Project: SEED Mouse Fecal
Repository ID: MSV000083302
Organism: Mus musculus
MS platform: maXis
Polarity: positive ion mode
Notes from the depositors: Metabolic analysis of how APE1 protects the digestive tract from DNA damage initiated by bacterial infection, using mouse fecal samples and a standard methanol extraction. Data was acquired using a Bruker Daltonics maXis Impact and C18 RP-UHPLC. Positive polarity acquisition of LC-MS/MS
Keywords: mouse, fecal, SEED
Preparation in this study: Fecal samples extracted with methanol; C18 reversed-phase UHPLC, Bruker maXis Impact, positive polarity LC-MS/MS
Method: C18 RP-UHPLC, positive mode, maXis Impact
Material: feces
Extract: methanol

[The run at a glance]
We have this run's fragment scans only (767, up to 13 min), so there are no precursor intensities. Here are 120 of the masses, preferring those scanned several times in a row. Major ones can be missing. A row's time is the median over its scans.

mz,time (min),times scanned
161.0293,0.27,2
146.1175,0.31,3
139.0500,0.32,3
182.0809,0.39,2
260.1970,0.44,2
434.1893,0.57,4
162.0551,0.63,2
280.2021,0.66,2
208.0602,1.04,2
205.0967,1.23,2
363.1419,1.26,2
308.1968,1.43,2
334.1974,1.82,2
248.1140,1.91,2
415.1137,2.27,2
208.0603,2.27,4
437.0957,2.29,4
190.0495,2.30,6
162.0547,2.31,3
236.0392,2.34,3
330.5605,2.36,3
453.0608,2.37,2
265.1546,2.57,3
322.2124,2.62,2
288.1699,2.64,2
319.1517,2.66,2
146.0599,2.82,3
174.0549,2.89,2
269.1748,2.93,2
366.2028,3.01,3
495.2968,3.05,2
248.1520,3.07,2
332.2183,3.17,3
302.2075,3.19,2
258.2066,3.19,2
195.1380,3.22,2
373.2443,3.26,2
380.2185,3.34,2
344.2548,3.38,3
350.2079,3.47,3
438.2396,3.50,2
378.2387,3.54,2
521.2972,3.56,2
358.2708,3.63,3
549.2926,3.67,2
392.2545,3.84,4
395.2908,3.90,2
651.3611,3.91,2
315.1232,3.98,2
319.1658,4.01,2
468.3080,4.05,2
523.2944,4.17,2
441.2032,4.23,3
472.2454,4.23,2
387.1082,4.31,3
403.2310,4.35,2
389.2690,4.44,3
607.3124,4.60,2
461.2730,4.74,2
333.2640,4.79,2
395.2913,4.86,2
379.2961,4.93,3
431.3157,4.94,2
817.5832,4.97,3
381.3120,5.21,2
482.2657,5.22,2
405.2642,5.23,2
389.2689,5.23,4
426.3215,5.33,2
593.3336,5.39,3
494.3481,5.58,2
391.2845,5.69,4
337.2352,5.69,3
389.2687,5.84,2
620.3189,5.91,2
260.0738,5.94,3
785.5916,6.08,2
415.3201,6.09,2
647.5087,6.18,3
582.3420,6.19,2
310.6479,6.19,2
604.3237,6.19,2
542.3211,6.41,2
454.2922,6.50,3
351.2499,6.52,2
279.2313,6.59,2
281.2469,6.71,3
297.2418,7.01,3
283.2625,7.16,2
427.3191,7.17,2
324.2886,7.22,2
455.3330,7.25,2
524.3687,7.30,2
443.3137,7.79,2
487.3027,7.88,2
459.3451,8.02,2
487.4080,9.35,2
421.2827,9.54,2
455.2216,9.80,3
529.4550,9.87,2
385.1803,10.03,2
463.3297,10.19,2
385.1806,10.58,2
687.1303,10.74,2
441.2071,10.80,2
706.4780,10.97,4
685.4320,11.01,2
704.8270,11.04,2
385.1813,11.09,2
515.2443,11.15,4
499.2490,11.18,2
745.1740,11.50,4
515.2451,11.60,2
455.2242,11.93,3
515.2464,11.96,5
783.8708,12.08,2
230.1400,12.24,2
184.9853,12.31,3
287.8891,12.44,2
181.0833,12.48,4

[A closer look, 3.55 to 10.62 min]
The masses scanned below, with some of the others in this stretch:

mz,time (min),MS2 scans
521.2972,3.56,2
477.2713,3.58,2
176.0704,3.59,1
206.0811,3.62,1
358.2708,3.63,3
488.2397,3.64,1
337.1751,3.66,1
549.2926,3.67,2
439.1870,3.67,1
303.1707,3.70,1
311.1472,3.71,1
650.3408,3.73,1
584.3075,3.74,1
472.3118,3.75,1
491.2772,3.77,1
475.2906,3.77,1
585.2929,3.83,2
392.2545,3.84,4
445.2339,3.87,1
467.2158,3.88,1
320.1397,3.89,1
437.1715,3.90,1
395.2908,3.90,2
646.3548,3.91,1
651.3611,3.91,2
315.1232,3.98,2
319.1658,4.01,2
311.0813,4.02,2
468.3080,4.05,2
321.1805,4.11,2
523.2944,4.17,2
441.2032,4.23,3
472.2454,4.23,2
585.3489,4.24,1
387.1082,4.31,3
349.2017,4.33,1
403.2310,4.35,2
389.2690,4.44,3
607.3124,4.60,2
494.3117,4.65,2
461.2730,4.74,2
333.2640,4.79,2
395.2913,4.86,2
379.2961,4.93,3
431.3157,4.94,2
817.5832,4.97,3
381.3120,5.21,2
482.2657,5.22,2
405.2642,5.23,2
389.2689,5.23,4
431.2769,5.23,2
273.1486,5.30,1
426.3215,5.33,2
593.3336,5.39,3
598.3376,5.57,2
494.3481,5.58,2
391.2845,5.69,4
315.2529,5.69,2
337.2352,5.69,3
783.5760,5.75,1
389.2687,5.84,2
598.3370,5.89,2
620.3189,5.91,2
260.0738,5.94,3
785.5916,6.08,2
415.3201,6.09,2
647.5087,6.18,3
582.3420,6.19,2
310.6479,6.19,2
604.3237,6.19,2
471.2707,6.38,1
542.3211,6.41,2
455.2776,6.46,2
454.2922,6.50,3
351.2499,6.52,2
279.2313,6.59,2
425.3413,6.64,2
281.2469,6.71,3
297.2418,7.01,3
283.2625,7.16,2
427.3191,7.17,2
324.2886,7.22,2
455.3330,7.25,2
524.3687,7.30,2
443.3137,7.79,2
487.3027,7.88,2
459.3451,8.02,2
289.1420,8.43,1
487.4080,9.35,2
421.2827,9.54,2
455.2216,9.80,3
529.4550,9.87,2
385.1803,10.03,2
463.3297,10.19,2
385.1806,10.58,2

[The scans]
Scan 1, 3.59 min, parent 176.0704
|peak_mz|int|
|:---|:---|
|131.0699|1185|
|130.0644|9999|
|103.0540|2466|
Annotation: Neutral losses: CH2O2 to 130.0644. Fragment formulas: 130.0644 C9H8N+, 103.0540 C8H7+. [M+H]+ of C10H9NO2, probably Indole-3-acetic acid, O=C(O)Cc1c[nH]c2ccccc12. Class: Indoles and derivatives.
Candidates for C10H9NO2 [M+H]+, with the chance of each: Indole-3-acetic acid, O=C(O)Cc1c[nH]c2ccccc12, p=0.71 | something else, p=0.29

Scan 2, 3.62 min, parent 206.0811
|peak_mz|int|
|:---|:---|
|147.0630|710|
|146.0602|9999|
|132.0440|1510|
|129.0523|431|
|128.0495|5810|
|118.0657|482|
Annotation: Neutral losses: C2H4O2 to 146.0602. Tentatively Methyl oxindole-3-acetate, COC(=O)CC1C(=O)Nc2ccccc21 (C11H11NO3, [M+H]+). Class: Indoles and derivatives.
Candidates for C11H11NO3 [M+H]+, with the chance of each: Methyl oxindole-3-acetate, COC(=O)CC1C(=O)Nc2ccccc21, p=0.70 | 2-(4-oxo-2,3-dihydro-1H-quinolin-2-yl)acetic acid, O=C(O)CC1CC(=O)c2ccccc2N1, p=0.04 | something else, p=0.26

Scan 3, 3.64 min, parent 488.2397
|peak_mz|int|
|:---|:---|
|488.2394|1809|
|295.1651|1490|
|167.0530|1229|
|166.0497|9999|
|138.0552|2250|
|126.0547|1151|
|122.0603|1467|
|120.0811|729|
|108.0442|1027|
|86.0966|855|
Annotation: Low-mass fragments fit 138.0552 C7H8NO2+, 126.0547 C6H8NO2+, 122.0603 C7H8NO+, 108.0442 C6H6NO+, 86.0966 C5H12N+.

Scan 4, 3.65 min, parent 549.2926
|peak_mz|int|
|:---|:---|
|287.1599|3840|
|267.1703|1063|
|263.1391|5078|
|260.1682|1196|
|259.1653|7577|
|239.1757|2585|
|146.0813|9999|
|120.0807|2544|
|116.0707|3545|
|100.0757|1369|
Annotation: Best ion formula, uncertain: C27H41N4O8+.

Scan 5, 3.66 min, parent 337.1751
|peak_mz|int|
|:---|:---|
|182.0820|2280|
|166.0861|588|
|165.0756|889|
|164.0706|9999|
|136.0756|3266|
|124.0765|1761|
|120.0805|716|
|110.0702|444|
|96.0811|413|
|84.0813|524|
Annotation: Best ion formula, uncertain: C17H25N2O5+.

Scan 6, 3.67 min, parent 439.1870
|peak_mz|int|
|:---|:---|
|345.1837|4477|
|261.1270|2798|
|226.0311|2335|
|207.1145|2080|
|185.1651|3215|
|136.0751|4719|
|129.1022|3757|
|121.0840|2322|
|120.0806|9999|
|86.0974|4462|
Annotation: Best ion formula, uncertain: C24H27N2O6+. This scan alone may not settle the call.

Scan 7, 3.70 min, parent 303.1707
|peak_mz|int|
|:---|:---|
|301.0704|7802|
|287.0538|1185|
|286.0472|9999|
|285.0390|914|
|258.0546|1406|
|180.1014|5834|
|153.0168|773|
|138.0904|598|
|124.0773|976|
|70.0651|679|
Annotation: Best ion formula, uncertain: C17H23N2O3+. This scan alone may not settle the call. Much of the strong signal is not assigned to this ion.

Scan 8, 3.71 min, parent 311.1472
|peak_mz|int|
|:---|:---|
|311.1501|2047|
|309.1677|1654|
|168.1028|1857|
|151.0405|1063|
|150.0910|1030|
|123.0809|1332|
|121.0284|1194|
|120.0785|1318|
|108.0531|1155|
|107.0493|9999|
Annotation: Low-mass fragments fit 150.0910 C9H12NO+, 123.0809 C8H11O+, 107.0493 C7H7O+.

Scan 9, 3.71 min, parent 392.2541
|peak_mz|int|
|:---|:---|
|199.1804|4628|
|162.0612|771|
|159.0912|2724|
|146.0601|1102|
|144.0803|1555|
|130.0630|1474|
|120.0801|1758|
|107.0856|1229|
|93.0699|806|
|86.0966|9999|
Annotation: Peaks explained: 199.1804 C11H23N2O+, 86.0966 C5H12N+. Best ion formula, uncertain: C21H34N3O4+.
Candidates for C21H33N3O4 [M+H]+, with the chance of each: Leu-Leu-Phe, CC(C)CC(N)C(=O)NC(CC(C)C)C(=O)NC(Cc1ccccc1)C(=O)O, p=0.27 | Leu-Ile-Phe, CCC(C)C(NC(=O)C(N)CC(C)C)C(=O)NC(Cc1ccccc1)C(=O)O, p=0.11 | Ile-Leu-Phe, CCC(C)C(N)C(=O)NC(CC(C)C)C(=O)NC(Cc1ccccc1)C(=O)O, p=0.07 | Ile-Ile-Phe, CCC(C)C(N)C(=O)NC(C(=O)NC(Cc1ccccc1)C(=O)O)C(C)CC, p=0.05 | Leu-Phe-Leu, CC(C)CC(N)C(=O)NC(Cc1ccccc1)C(=O)NC(CC(C)C)C(=O)O, p=0.05 | something else, p=0.45

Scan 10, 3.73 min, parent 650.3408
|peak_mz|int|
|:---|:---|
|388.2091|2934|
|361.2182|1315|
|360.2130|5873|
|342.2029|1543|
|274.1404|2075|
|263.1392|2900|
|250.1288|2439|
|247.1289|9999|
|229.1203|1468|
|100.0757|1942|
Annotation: Ion C31H48N5O10+, likely [M+H]+ of C31H47N5O10; structure open. Class: Carboxylic acids and derivatives.

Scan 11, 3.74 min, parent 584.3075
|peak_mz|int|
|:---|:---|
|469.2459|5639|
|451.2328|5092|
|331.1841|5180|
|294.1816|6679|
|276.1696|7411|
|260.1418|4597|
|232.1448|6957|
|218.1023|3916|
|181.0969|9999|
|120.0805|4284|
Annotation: Best ion formula, uncertain: C30H42N5O7+.

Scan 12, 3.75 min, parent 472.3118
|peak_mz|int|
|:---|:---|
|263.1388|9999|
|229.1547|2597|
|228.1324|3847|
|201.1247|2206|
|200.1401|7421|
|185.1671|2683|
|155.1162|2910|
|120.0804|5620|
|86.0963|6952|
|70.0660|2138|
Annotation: Ion C22H42N5O6+, likely [M+H]+ of C22H41N5O6; structure open.

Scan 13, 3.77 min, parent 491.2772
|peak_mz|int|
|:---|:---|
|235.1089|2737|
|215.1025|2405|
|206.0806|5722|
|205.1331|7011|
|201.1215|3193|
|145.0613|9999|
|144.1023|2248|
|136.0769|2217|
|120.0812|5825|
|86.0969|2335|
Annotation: Low-mass fragments fit 144.1023 C7H14NO2+, 120.0812 C8H10N+, 86.0969 C5H12N+. Possible markers: 120.0812 (phenylalanine immonium), 86.0969 (leucine or isoleucine immonium).

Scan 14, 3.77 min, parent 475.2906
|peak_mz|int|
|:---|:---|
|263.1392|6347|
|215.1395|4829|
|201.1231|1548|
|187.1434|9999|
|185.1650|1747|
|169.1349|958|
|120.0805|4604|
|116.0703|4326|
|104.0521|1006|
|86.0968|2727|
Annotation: Ion C25H39N4O5+, likely [M+H]+ of C25H38N4O5; structure open. Class: Polypeptides.

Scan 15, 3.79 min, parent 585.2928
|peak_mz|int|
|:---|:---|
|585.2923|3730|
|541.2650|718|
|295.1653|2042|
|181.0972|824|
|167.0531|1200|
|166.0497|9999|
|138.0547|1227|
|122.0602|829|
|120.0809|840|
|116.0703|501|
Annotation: Low-mass fragments fit 138.0547 C7H8NO2+, 122.0602 C7H8NO+, 120.0809 C8H10N+, 116.0703 C5H10NO2+.

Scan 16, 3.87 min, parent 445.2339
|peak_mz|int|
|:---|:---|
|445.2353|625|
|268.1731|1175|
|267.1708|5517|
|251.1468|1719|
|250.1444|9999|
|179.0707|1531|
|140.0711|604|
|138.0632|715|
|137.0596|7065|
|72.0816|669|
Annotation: Tentatively JBIR-94, COc1cc(CCC(=O)NCCCCNC(=O)CCc2ccc(O)c(OC)c2)ccc1O (C24H32N2O6, [M+H]+).
Candidates for C24H32N2O6 [M+H]+, with the chance of each: JBIR-94, COc1cc(CCC(=O)NCCCCNC(=O)CCc2ccc(O)c(OC)c2)ccc1O, p=0.66 | something else, p=0.34

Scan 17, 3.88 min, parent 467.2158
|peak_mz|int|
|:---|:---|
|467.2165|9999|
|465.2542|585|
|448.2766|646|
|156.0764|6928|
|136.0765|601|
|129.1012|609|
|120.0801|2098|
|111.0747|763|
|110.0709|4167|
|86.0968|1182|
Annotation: Comes out with scan 16, and the two masses fit one molecule, C24H32N2O6, as [M+H]+ there and [M+Na]+ here. Tentatively JBIR-94, COc1cc(CCC(=O)NCCCCNC(=O)CCc2ccc(O)c(OC)c2)ccc1O (C24H32N2O6, [M+Na]+). Class: Phenols. This ion alone may not settle the call.

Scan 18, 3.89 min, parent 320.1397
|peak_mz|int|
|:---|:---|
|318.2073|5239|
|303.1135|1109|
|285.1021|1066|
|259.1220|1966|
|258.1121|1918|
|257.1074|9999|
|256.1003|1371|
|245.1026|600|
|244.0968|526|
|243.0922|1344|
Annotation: Neutral losses: NH3 to 303.1135, H2O + NH3 to 285.1021. Ion C19H18N3O2+, likely [M+H]+ of C19H17N3O2; structure open. This scan alone may not settle the call.
Candidates for C19H17N3O2 [M+H]+, with the chance of each: 2-amino-3-[2-(1H-indol-3-yl)-1H-indol-3-yl]propanoic acid, NC(Cc1c(-c2c[nH]c3ccccc23)[nH]c2ccccc12)C(=O)O, p=0.14 | something else, p=0.86

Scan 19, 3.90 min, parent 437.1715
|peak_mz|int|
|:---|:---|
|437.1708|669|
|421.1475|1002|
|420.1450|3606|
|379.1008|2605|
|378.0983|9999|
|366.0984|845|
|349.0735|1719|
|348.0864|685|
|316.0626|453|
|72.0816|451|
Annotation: Neutral losses: NH3 to 420.1450, C3H9N to 378.0983.

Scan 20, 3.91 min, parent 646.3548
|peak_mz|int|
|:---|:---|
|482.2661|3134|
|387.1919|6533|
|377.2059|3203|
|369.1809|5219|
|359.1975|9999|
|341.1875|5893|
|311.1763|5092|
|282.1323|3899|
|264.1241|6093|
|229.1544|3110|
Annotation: Unknown.

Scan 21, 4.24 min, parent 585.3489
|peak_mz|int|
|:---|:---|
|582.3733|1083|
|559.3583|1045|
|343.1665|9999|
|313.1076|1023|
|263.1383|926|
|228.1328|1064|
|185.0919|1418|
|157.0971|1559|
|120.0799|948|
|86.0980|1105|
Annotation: Low-mass fragments fit 157.0971 C7H13N2O2+, 120.0799 C8H10N+.

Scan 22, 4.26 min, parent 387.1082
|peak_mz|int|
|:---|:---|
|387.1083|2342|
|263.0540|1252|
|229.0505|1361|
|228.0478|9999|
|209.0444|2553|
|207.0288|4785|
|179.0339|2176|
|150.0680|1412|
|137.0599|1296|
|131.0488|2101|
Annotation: Assigned product ions: 209.0444 C10H9O5+, 207.0288 C10H7O5+, 179.0339 C9H7O4+. Best ion formula, uncertain: C20H19O8+.

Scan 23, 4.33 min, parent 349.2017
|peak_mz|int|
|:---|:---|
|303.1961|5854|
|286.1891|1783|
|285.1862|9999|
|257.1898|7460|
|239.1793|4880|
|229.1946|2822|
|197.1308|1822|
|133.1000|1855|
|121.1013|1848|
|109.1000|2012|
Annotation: Neutral losses: CH2O2 to 303.1961, CH2O2 + H2O to 285.1862. Ion C20H29O5+, likely [M+H]+ of C20H28O5; structure open.
Candidates for C20H28O5 [M+H]+, with the chance of each: Gibberellin A53, C=C1CC23CC1(O)CCC2C1(C)CCCC(C)(C(=O)O)C1C3C(=O)O, p=0.14 | C=C1CC23CC1CCC2C1(CO)CCCC(C)(C(=O)O)C1C3C(=O)O, p=0.13 | Gibberellin A14, C=C1CC23CC1CCC2C1(C)CCC(O)C(C)(C(=O)O)C1C3C(=O)O, p=0.08 | C=C1CC23CC1CCC2C1(C)CCCC(C)(C(=O)O)C1(O)C3C(=O)O, p=0.04 | something else, p=0.61

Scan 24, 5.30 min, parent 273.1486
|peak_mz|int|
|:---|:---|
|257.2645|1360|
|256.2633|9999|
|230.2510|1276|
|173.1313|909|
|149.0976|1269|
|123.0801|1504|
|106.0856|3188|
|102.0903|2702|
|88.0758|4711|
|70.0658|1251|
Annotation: Low-mass fragments fit 106.0856 C4H12NO2+, 88.0758 C4H10NO+, 70.0658 C4H8N+.

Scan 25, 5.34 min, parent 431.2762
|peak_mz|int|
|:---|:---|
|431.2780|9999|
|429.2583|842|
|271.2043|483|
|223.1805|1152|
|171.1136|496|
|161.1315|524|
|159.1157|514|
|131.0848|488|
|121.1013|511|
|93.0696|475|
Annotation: Assigned product ions: 161.1315 C12H17+, 159.1157 C12H15+. Best ion formula, uncertain: C24H40NaO5+.

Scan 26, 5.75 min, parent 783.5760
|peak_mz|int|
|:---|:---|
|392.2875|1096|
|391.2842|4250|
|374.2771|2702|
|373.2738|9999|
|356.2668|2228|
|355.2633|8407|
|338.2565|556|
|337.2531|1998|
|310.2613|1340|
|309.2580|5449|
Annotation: Best ion formula, uncertain: C48H79O8+. This spectrum alone may not be enough to confirm it.
Candidates for C48H78O8 [M+H]+, with the chance of each: CC(CCC(=O)O)C1CCC2C3C(O)CC4CC(OC(=O)CCC(C)C5CCC6C7C(O)CC8CC(O)CCC8(C)C7CC(O)C56C)CCC4(C)C3CCC12C, p=0.24 | CC(CCC(=O)OC1CCC2(C)C(C1)CC(O)C1C2CC(O)C2(C)C(C(C)CCC(=O)O)CCC12)C1CCC2C3CCC4CC(O)CCC4(C)C3CC(O)C12C, p=0.06 | CC(CCC(=O)OC1CCC2(C)C(C1)CC(O)C1C2CC(O)C2(C)C(C(C)CCC(=O)O)CCC12)C1CCC2C3C(O)CC4CC(O)CCC4(C)C3CCC12C, p=0.05 | something else, p=0.65

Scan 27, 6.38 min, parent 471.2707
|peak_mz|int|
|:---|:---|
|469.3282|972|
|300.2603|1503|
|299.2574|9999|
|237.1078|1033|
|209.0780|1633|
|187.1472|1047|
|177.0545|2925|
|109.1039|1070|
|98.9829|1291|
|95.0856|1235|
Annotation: Peaks explained: 299.2574 C18H35O3+, 187.1472 C14H19+, 177.0545 C10H9O3+, 95.0856 C7H11+. Likely the lipid LPG 15:0 (C21H43O9P, [M+H]+).

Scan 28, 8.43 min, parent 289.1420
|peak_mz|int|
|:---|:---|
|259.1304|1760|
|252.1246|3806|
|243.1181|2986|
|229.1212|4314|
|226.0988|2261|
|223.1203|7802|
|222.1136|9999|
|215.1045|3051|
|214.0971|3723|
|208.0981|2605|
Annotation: Neutral losses: CH2O to 259.1304, C2H4O2 to 229.1212.

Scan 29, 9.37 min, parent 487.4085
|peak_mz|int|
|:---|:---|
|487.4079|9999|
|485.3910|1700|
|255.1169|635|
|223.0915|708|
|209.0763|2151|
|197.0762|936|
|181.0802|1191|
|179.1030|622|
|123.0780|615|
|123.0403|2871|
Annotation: No annotation.

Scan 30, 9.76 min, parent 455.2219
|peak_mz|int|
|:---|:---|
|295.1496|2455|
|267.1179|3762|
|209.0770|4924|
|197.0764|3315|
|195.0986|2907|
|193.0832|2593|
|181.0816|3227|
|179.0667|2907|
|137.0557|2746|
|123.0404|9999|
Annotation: Unassigned.

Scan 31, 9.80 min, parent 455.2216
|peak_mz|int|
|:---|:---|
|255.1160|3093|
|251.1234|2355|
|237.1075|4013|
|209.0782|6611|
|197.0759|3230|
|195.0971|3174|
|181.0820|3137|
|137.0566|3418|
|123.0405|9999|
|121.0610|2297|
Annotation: No confident match or formula.

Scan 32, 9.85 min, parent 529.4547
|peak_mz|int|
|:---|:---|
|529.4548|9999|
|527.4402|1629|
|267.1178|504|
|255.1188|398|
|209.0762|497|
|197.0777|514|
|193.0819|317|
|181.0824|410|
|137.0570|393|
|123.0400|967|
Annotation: No annotation.

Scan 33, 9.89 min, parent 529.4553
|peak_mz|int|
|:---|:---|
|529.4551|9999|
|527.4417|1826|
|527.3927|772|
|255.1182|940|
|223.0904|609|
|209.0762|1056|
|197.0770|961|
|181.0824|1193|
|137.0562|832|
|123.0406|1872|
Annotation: Unknown.

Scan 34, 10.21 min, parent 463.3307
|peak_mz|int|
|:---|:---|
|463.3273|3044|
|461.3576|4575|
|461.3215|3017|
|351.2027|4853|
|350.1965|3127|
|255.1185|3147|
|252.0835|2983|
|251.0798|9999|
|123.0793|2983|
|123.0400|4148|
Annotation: Best ion formula, uncertain: C30H43N2O2+. Much of the strong signal is not assigned to this ion.

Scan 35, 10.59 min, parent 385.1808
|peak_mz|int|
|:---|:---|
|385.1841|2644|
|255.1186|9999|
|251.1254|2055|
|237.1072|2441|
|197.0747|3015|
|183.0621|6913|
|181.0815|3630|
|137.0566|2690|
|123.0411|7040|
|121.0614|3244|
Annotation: Best ion formula, uncertain: C17H30NaO8+.

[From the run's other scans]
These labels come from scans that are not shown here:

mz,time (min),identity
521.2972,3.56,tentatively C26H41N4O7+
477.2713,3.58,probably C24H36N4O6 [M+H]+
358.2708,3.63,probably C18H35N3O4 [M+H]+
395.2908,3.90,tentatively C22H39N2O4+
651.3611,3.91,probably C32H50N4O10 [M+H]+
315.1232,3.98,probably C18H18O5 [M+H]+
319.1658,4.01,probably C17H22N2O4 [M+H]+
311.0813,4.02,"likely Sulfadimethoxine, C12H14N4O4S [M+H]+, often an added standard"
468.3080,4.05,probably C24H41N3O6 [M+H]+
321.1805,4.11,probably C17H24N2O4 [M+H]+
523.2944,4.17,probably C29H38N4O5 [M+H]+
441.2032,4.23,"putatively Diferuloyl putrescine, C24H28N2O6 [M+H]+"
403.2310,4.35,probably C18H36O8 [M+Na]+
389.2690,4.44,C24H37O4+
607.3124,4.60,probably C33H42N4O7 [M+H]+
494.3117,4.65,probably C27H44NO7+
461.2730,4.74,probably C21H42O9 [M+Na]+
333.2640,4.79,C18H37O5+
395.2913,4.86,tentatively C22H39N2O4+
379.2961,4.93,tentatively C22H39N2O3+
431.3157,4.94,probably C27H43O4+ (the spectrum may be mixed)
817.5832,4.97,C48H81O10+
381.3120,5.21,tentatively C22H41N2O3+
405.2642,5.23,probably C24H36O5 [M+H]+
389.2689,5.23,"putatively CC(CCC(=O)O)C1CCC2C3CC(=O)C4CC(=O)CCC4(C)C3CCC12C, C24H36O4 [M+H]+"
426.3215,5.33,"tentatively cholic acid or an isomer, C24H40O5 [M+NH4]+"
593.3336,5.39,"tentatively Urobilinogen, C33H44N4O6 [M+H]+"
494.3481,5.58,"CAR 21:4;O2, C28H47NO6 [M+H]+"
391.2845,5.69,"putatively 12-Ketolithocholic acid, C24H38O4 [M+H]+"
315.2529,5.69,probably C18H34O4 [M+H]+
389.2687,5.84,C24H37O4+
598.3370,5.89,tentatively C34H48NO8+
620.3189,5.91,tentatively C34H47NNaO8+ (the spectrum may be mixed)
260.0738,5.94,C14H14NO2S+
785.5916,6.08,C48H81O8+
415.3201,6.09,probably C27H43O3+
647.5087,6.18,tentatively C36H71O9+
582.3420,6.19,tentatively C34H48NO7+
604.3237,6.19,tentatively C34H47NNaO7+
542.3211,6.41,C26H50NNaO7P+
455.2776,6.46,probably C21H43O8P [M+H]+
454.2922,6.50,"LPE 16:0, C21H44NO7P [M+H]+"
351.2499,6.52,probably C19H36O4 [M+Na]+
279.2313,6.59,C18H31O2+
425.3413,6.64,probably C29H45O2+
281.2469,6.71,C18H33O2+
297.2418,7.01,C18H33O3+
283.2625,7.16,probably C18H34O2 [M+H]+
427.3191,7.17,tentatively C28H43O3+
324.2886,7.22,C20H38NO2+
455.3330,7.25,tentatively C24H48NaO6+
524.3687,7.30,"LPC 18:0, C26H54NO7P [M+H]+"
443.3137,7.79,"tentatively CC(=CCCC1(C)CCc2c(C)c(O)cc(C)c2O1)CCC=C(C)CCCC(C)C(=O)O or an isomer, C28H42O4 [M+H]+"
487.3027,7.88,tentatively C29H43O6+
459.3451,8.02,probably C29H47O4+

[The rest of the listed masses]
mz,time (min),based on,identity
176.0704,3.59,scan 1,"likely Indole-3-acetic acid, C10H9NO2 [M+H]+"
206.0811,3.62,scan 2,"tentatively Methyl oxindole-3-acetate, C11H11NO3 [M+H]+"
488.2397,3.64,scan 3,unknown
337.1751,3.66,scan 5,tentatively C17H25N2O5+
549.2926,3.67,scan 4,tentatively C27H41N4O8+
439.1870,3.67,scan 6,tentatively C24H27N2O6+
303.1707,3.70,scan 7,tentatively C17H23N2O3+ (the spectrum may be mixed)
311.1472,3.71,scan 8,unknown
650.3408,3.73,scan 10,probably C31H47N5O10 [M+H]+
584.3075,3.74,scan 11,tentatively C30H42N5O7+
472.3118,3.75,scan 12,probably C22H41N5O6 [M+H]+
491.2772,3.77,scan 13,unknown
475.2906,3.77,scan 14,probably C25H38N4O5 [M+H]+
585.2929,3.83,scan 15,unknown
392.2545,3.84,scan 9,tentatively C21H34N3O4+
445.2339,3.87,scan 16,"tentatively JBIR-94, C24H32N2O6 [M+H]+"
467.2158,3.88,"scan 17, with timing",probably [M+Na]+ of the molecule that gives 445.2339 (tentatively JBIR-94)
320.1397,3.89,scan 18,probably C19H17N3O2 [M+H]+
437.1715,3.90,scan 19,unknown
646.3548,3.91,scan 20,unknown
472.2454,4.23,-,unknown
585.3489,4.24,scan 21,unknown
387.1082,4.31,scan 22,tentatively C20H19O8+
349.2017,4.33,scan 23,probably C20H28O5 [M+H]+
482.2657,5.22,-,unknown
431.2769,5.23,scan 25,tentatively C24H40NaO5+
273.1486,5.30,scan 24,unknown
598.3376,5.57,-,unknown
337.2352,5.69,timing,probably [M+Na]+ of the molecule that gives 315.2529 (C18H34O4)
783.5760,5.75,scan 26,tentatively C48H79O8+
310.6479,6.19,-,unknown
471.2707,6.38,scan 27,"likely LPG 15:0, C21H43O9P [M+H]+"
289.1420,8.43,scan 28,unknown
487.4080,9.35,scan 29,unknown
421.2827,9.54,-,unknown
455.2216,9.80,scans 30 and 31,unknown
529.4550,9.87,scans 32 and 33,unknown
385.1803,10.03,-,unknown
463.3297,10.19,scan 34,tentatively C30H43N2O2+ (the spectrum may be mixed)
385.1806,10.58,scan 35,tentatively C17H30NaO8+

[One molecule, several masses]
- At 3.87 min, 2 masses probably come from one molecule, tentatively JBIR-94 (C24H32N2O6): 445.2339 [M+H]+ and 467.2158 [M+Na]+.
- At 5.69 min, 2 masses probably come from one molecule, C18H34O4: 315.2529 [M+H]+ and 337.2352 [M+Na]+.